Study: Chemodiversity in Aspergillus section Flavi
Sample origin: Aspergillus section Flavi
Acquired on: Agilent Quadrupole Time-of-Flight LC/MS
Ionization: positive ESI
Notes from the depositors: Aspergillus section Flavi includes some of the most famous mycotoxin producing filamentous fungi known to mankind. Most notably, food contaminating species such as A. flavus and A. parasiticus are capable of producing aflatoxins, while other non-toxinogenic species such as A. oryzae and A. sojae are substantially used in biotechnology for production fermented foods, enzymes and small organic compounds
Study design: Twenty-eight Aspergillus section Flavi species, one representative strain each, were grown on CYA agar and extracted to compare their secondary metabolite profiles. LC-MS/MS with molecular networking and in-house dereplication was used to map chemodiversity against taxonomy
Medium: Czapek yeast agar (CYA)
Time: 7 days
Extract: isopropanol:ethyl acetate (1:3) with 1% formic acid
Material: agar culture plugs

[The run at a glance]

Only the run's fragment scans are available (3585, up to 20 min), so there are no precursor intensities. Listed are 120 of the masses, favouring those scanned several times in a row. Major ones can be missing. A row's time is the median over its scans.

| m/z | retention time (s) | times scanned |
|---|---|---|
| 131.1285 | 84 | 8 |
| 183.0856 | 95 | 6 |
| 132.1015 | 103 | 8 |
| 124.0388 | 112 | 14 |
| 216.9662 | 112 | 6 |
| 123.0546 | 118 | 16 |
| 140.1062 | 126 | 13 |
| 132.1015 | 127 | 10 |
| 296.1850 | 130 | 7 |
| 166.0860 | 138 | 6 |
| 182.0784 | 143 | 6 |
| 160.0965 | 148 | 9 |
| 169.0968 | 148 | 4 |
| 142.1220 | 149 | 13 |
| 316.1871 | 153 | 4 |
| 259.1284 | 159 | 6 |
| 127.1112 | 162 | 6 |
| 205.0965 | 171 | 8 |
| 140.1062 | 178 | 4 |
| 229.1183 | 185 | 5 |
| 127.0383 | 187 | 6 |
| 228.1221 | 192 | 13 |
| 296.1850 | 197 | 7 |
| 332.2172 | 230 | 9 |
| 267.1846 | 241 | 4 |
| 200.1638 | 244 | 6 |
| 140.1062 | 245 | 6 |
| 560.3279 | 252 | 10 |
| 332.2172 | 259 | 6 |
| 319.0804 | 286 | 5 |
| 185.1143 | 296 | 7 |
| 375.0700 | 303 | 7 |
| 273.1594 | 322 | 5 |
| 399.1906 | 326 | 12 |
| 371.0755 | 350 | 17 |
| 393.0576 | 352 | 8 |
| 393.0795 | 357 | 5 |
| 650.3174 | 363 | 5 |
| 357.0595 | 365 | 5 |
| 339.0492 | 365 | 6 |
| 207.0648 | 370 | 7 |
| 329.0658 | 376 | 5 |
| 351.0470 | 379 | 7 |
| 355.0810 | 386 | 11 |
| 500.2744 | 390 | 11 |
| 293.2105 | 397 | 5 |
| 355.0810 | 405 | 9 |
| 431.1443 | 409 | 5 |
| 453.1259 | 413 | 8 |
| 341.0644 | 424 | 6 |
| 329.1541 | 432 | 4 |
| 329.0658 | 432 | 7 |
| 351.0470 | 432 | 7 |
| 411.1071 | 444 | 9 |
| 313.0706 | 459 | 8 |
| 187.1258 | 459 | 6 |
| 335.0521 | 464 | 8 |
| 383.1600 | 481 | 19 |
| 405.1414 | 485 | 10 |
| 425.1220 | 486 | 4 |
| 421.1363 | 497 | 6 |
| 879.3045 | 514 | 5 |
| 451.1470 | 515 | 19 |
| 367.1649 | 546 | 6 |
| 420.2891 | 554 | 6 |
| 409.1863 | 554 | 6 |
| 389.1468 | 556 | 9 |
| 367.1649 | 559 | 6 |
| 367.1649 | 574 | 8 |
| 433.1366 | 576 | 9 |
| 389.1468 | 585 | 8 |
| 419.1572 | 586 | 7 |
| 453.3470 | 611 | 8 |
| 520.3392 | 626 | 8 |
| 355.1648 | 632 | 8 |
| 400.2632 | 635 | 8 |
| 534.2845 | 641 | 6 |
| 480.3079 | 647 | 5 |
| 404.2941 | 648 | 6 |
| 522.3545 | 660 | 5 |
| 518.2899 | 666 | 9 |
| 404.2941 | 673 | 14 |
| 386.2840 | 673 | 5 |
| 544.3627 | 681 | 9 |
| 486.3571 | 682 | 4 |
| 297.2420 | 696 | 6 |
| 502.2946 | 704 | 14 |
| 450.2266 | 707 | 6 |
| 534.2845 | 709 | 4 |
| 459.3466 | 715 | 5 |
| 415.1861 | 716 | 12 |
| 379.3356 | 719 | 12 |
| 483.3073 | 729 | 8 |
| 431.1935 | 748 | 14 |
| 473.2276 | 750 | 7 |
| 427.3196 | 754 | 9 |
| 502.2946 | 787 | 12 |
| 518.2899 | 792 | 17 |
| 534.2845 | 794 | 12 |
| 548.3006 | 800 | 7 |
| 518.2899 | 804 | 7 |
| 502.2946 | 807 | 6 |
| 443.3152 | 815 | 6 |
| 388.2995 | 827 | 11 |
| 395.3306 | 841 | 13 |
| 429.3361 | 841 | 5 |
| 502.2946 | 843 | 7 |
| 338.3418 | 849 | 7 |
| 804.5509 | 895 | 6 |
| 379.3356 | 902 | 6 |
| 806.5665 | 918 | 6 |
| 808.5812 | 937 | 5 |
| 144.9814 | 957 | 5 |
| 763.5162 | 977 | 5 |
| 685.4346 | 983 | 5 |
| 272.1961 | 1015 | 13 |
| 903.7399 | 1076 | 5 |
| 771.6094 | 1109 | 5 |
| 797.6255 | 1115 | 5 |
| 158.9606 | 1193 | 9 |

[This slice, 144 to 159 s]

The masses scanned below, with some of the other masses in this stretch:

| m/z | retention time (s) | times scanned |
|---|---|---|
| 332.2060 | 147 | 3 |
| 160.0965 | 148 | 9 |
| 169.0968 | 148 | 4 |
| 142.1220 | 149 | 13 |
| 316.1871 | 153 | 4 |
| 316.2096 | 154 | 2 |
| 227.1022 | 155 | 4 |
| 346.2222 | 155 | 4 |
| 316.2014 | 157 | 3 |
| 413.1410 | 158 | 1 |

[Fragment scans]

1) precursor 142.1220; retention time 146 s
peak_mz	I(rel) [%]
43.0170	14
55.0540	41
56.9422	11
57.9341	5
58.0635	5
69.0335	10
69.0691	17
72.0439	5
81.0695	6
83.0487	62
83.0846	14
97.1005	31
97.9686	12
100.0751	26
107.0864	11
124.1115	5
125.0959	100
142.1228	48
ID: The ion is C8H16NO+. (p = 1.00)

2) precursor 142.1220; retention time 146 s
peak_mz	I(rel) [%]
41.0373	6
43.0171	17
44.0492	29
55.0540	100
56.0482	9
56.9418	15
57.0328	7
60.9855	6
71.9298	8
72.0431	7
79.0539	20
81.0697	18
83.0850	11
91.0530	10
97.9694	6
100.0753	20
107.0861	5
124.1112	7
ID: The ion is C8H16NO+. (p = 0.99)

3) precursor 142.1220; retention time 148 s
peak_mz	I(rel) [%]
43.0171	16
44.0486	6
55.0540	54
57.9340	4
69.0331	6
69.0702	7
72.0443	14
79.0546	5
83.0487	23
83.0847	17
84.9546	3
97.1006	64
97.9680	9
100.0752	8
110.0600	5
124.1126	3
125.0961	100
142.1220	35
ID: The ion is C8H16NO+. (p = 1.00)

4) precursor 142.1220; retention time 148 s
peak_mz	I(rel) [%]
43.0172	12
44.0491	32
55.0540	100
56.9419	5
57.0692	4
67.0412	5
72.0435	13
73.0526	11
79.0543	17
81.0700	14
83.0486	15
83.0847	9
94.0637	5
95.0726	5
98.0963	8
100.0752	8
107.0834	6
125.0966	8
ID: The ion is C8H16NO+. (p = 0.99)

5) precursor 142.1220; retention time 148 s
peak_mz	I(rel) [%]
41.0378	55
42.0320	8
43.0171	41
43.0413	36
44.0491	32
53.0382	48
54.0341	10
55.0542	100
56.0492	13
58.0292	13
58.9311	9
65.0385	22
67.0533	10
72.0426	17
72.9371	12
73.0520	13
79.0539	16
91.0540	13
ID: C8H16NO+; most likely C8H15NO as [M+H]+. No structure assigned. (p = 0.93)

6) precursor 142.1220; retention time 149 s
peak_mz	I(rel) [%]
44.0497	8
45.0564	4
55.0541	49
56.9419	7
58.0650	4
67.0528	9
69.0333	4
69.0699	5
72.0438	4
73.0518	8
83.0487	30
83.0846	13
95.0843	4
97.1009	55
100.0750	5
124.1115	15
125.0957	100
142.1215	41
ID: The ion is C8H16NO+. (p = 1.00)

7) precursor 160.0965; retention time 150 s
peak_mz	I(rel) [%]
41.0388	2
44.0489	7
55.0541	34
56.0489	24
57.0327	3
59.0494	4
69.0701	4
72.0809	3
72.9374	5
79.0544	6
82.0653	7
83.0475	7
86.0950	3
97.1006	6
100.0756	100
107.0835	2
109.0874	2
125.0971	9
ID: Precursor loses C2H4O2 to 100.0756. [M+H]+ of C7H13NO3; best candidate, uncertain: C2:0 N-Acyl 5-aminovaleric acid, CC(=O)NCCCCC(=O)O. (p = 0.63).
Structure candidates for C7H13NO3 [M+H]+, most likely first: C2:0 N-Acyl 5-aminovaleric acid, CC(=O)NCCCCC(=O)O 0.63; other 0.37

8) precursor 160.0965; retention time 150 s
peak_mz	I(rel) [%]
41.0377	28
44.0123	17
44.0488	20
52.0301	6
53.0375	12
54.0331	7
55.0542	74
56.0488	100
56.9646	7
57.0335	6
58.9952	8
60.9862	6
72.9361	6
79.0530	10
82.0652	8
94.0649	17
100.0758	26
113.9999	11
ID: Precursor loses C2H4O2 to 100.0758. Likely C2:0 N-Acyl 5-aminovaleric acid, CC(=O)NCCCCC(=O)O (C7H13NO3, [M+H]+). (p = 0.72).
Structure candidates for C7H13NO3 [M+H]+, most likely first: C2:0 N-Acyl 5-aminovaleric acid, CC(=O)NCCCCC(=O)O 0.72; other 0.28

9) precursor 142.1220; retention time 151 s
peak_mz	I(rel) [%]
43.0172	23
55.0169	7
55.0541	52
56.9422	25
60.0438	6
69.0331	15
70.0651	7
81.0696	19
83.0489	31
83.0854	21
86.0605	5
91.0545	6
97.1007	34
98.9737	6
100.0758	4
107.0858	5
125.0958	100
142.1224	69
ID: The ion is C8H16NO+. (p = 1.00)

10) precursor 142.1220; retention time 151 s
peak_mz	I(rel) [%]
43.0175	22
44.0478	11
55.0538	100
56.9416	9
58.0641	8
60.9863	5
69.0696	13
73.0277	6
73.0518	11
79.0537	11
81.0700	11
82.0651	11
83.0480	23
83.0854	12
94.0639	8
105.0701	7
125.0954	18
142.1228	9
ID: The ion is C8H16NO+. (p = 0.99)

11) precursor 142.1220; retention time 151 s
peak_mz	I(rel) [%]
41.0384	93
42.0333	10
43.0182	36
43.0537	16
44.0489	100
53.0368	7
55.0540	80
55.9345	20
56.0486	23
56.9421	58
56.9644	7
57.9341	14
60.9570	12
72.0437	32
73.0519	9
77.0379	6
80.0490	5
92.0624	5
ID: C8H16NO+; most likely C8H15NO as [M+H]+. No structure assigned. (p = 0.96)

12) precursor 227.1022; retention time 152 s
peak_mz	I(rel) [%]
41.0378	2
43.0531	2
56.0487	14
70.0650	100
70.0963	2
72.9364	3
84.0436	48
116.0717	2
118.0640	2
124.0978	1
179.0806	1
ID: C10H15N2O4+; most likely C10H14N2O4 as [M+H]+. No structure assigned. (p = 0.94).
Structure candidates for C10H14N2O4 [M+H]+, most likely first: Cyclo(Pro-Glu), O=C(O)CCC1NC(=O)C2CCCN2C1=O 0.42; other 0.58

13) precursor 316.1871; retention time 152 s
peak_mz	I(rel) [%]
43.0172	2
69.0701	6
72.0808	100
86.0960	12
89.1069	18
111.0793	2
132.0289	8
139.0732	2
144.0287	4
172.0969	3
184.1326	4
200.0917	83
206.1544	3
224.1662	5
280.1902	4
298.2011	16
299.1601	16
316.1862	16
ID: C14H26N3O5+; most likely C14H25N3O5 as [M+H]+. No structure assigned. (p = 0.98).
Structure candidates for C14H25N3O5 [M+H]+, most likely first: CC(C)CC(NC(=O)C1OC1C(=O)O)C(=O)NCCCCN 0.37; CCC(C)C(NC(=O)C1OC1C(=O)O)C(=O)NCCCCN 0.11; other 0.52

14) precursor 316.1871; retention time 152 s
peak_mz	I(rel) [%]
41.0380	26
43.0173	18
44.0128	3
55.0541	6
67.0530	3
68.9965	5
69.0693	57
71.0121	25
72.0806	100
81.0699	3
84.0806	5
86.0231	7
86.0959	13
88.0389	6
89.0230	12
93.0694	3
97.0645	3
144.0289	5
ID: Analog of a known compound (CC(C)CCNC(=O)C(CC(C)C)NC(=O)C1OC1C(=O)O); mass difference +0.9952, +N -CH. Likely C14H25N3O5, observed as [M+H]+. The formula is firmer than the structure.

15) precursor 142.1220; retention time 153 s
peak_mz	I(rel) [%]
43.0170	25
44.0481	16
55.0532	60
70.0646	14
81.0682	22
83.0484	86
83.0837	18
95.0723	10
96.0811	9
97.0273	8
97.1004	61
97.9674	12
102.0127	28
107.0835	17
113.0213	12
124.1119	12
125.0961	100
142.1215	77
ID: Precursor loses NH3 to 125.0961, H2O to 124.1119, CH3NO to 97.1004, C3H9N to 83.0484. C8H16NO+; most likely C8H15NO as [M+H]+. No structure assigned. (p = 0.87)

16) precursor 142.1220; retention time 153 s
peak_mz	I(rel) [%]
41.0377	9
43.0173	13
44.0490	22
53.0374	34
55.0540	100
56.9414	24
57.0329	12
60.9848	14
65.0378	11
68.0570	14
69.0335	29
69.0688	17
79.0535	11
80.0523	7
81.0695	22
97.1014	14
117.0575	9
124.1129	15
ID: The ion is C8H16NO+. (p = 1.00)

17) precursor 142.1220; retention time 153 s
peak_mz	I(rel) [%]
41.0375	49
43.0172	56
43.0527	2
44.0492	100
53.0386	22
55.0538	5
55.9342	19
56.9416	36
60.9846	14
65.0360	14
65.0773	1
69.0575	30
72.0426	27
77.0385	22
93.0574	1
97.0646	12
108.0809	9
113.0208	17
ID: C8H16NO+; most likely C8H15NO as [M+H]+. No structure assigned. (p = 0.95)

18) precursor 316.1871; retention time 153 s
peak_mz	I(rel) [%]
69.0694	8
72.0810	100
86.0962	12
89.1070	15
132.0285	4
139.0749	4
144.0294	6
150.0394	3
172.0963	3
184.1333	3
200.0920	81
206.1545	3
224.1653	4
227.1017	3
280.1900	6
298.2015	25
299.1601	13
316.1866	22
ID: C14H26N3O5+; most likely C14H25N3O5 as [M+H]+. No structure assigned. (p = 0.98).
Structure candidates for C14H25N3O5 [M+H]+, most likely first: CC(C)CC(NC(=O)C1OC1C(=O)O)C(=O)NCCCCN 0.37; CCC(C)C(NC(=O)C1OC1C(=O)O)C(=O)NCCCCN 0.11; other 0.52

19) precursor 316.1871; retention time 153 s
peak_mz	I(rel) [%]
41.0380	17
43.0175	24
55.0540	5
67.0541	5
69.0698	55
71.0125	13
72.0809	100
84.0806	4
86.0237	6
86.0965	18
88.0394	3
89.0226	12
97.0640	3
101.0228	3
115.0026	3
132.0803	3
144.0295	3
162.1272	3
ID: C14H26N3O5+; most likely C14H25N3O5 as [M+H]+. No structure assigned. (p = 0.88).
Structure candidates for C14H25N3O5 [M+H]+, most likely first: CC(C)CC(NC(=O)C1OC1C(=O)O)C(=O)NCCCCN 0.44; CCC(C)C(NC(=O)C1OC1C(=O)O)C(=O)NCCCCN 0.26; other 0.30

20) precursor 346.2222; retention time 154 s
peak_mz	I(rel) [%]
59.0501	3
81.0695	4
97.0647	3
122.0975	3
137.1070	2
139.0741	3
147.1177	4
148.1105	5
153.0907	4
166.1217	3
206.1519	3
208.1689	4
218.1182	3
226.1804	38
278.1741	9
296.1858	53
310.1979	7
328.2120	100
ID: Precursor loses H2O to 328.2120. Best ion formula, uncertain: C17H32NO6+. The call may need more than this one scan. (p = 0.69)

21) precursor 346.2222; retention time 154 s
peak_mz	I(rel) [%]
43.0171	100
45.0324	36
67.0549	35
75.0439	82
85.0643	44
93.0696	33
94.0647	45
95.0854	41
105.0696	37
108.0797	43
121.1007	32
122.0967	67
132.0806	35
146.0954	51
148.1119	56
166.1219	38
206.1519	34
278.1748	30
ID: Fragments with one fitting formula: 148.1119 C10H14N+, 146.0954 C10H12N+, 122.0967 C8H12N+, 75.0439 C3H7O2+, 43.0171 C2H3O+. Tentative formulas, best first: C17H32NO6+ 0.76.

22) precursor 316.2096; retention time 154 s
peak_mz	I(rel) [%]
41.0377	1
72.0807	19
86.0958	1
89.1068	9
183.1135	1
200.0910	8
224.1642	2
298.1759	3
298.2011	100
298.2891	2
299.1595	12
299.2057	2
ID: Fragments with one fitting formula: 72.0807 C4H10N+. Tentative formulas, best first: C16H30NO5+ 0.89. If right, neutral C16H29NO5, [M+H]+.

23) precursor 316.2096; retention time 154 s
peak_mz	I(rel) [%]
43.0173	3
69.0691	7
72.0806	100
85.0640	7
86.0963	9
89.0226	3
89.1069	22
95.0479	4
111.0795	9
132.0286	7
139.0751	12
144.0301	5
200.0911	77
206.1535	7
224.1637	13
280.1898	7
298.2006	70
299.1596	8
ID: C16H30NO5+ fits the precursor's mass; [M+H]+ of C16H29NO5. Structure not assigned.

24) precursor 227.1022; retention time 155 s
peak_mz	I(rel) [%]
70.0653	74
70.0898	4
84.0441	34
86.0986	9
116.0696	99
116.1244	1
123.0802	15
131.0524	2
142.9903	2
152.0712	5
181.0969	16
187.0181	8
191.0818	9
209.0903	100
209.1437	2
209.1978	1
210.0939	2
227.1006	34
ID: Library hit: PyroGlu-Pro; C10H14N2O4; [M+H]+; O=C1CCC(C(=O)N2CCCC2C(=O)O)N1. Regioisomers cannot be ruled out by MS2.

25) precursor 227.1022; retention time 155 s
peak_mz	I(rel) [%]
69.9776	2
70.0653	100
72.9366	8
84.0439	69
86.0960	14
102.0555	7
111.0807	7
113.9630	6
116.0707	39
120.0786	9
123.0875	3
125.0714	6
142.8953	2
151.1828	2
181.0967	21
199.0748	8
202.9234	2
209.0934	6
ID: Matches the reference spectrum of PyroGlu-Pro. Formula C10H14N2O4, ion [M+H]+, structure C1CC(=O)NC1C(=O)N1CCCC1C(=O)O. A positional isomer or stereoisomer could give the same spectrum.

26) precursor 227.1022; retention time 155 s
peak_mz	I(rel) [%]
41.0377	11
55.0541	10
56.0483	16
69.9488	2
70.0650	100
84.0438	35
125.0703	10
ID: C10H15N2O4+; most likely C10H14N2O4 as [M+H]+. No structure assigned. (p = 0.94).
Structure candidates for C10H14N2O4 [M+H]+, most likely first: Cyclo(Pro-Glu), O=C(O)CCC1NC(=O)C2CCCN2C1=O 0.42; other 0.58

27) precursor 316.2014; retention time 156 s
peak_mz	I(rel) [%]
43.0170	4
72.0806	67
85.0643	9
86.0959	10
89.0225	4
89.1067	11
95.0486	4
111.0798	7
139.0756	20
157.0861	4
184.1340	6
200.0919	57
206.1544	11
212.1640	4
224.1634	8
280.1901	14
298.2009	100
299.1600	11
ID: Fragments with one fitting formula: 89.1067 C4H13N2+, 86.0959 C5H12N+, 72.0806 C4H10N+.

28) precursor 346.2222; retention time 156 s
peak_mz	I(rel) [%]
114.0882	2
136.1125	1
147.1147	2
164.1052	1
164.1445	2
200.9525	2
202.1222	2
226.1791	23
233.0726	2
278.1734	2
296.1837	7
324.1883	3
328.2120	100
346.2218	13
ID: Precursor loses H2O to 328.2120. Tentative formulas, best first: C17H32NO6+ 0.88. If right, neutral C17H31NO6, [M+H]+.

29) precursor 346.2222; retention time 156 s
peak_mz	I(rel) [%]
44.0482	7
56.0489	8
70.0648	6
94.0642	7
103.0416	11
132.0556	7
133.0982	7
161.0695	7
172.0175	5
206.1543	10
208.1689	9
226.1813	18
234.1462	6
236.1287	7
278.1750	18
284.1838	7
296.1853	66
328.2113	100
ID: Precursor loses H2O to 328.2113. Best ion formula, uncertain: C17H32NO6+. The call may need more than this one scan. (p = 0.67)

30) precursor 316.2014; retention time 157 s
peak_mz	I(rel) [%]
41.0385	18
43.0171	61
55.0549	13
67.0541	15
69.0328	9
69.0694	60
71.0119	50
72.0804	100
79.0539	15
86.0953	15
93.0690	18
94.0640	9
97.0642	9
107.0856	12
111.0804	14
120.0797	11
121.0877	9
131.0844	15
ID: Fragments with one fitting formula: 72.0804 C4H10N+, 71.0119 C3H3O2+, 69.0694 C5H9+, 43.0171 C2H3O+, 41.0385 C3H5+. Tentative formulas, best first: C18H26N3O2+ 0.59; C16H31NO3P+ 0.10. If right, neutral C18H25N3O2, [M+H]+.

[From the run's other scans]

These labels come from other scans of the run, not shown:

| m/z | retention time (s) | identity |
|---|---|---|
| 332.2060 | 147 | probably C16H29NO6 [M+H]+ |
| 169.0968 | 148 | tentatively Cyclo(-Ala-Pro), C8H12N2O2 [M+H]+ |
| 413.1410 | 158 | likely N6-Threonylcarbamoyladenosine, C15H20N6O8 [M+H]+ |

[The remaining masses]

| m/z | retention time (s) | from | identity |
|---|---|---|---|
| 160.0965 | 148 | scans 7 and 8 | likely C2:0 N-Acyl 5-aminovaleric acid, C7H13NO3 [M+H]+ |
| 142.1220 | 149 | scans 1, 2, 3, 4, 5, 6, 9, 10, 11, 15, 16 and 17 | probably C8H15NO [M+H]+ |
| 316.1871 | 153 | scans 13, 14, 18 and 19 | probably C14H25N3O5 [M+H]+ |
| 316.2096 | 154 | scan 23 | probably C16H29NO5 [M+H]+ |
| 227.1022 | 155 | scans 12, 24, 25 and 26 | putatively PyroGlu-Pro, C10H14N2O4 [M+H]+ |
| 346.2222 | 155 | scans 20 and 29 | tentatively C17H32NO6+ |
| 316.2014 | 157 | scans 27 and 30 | unlabelled |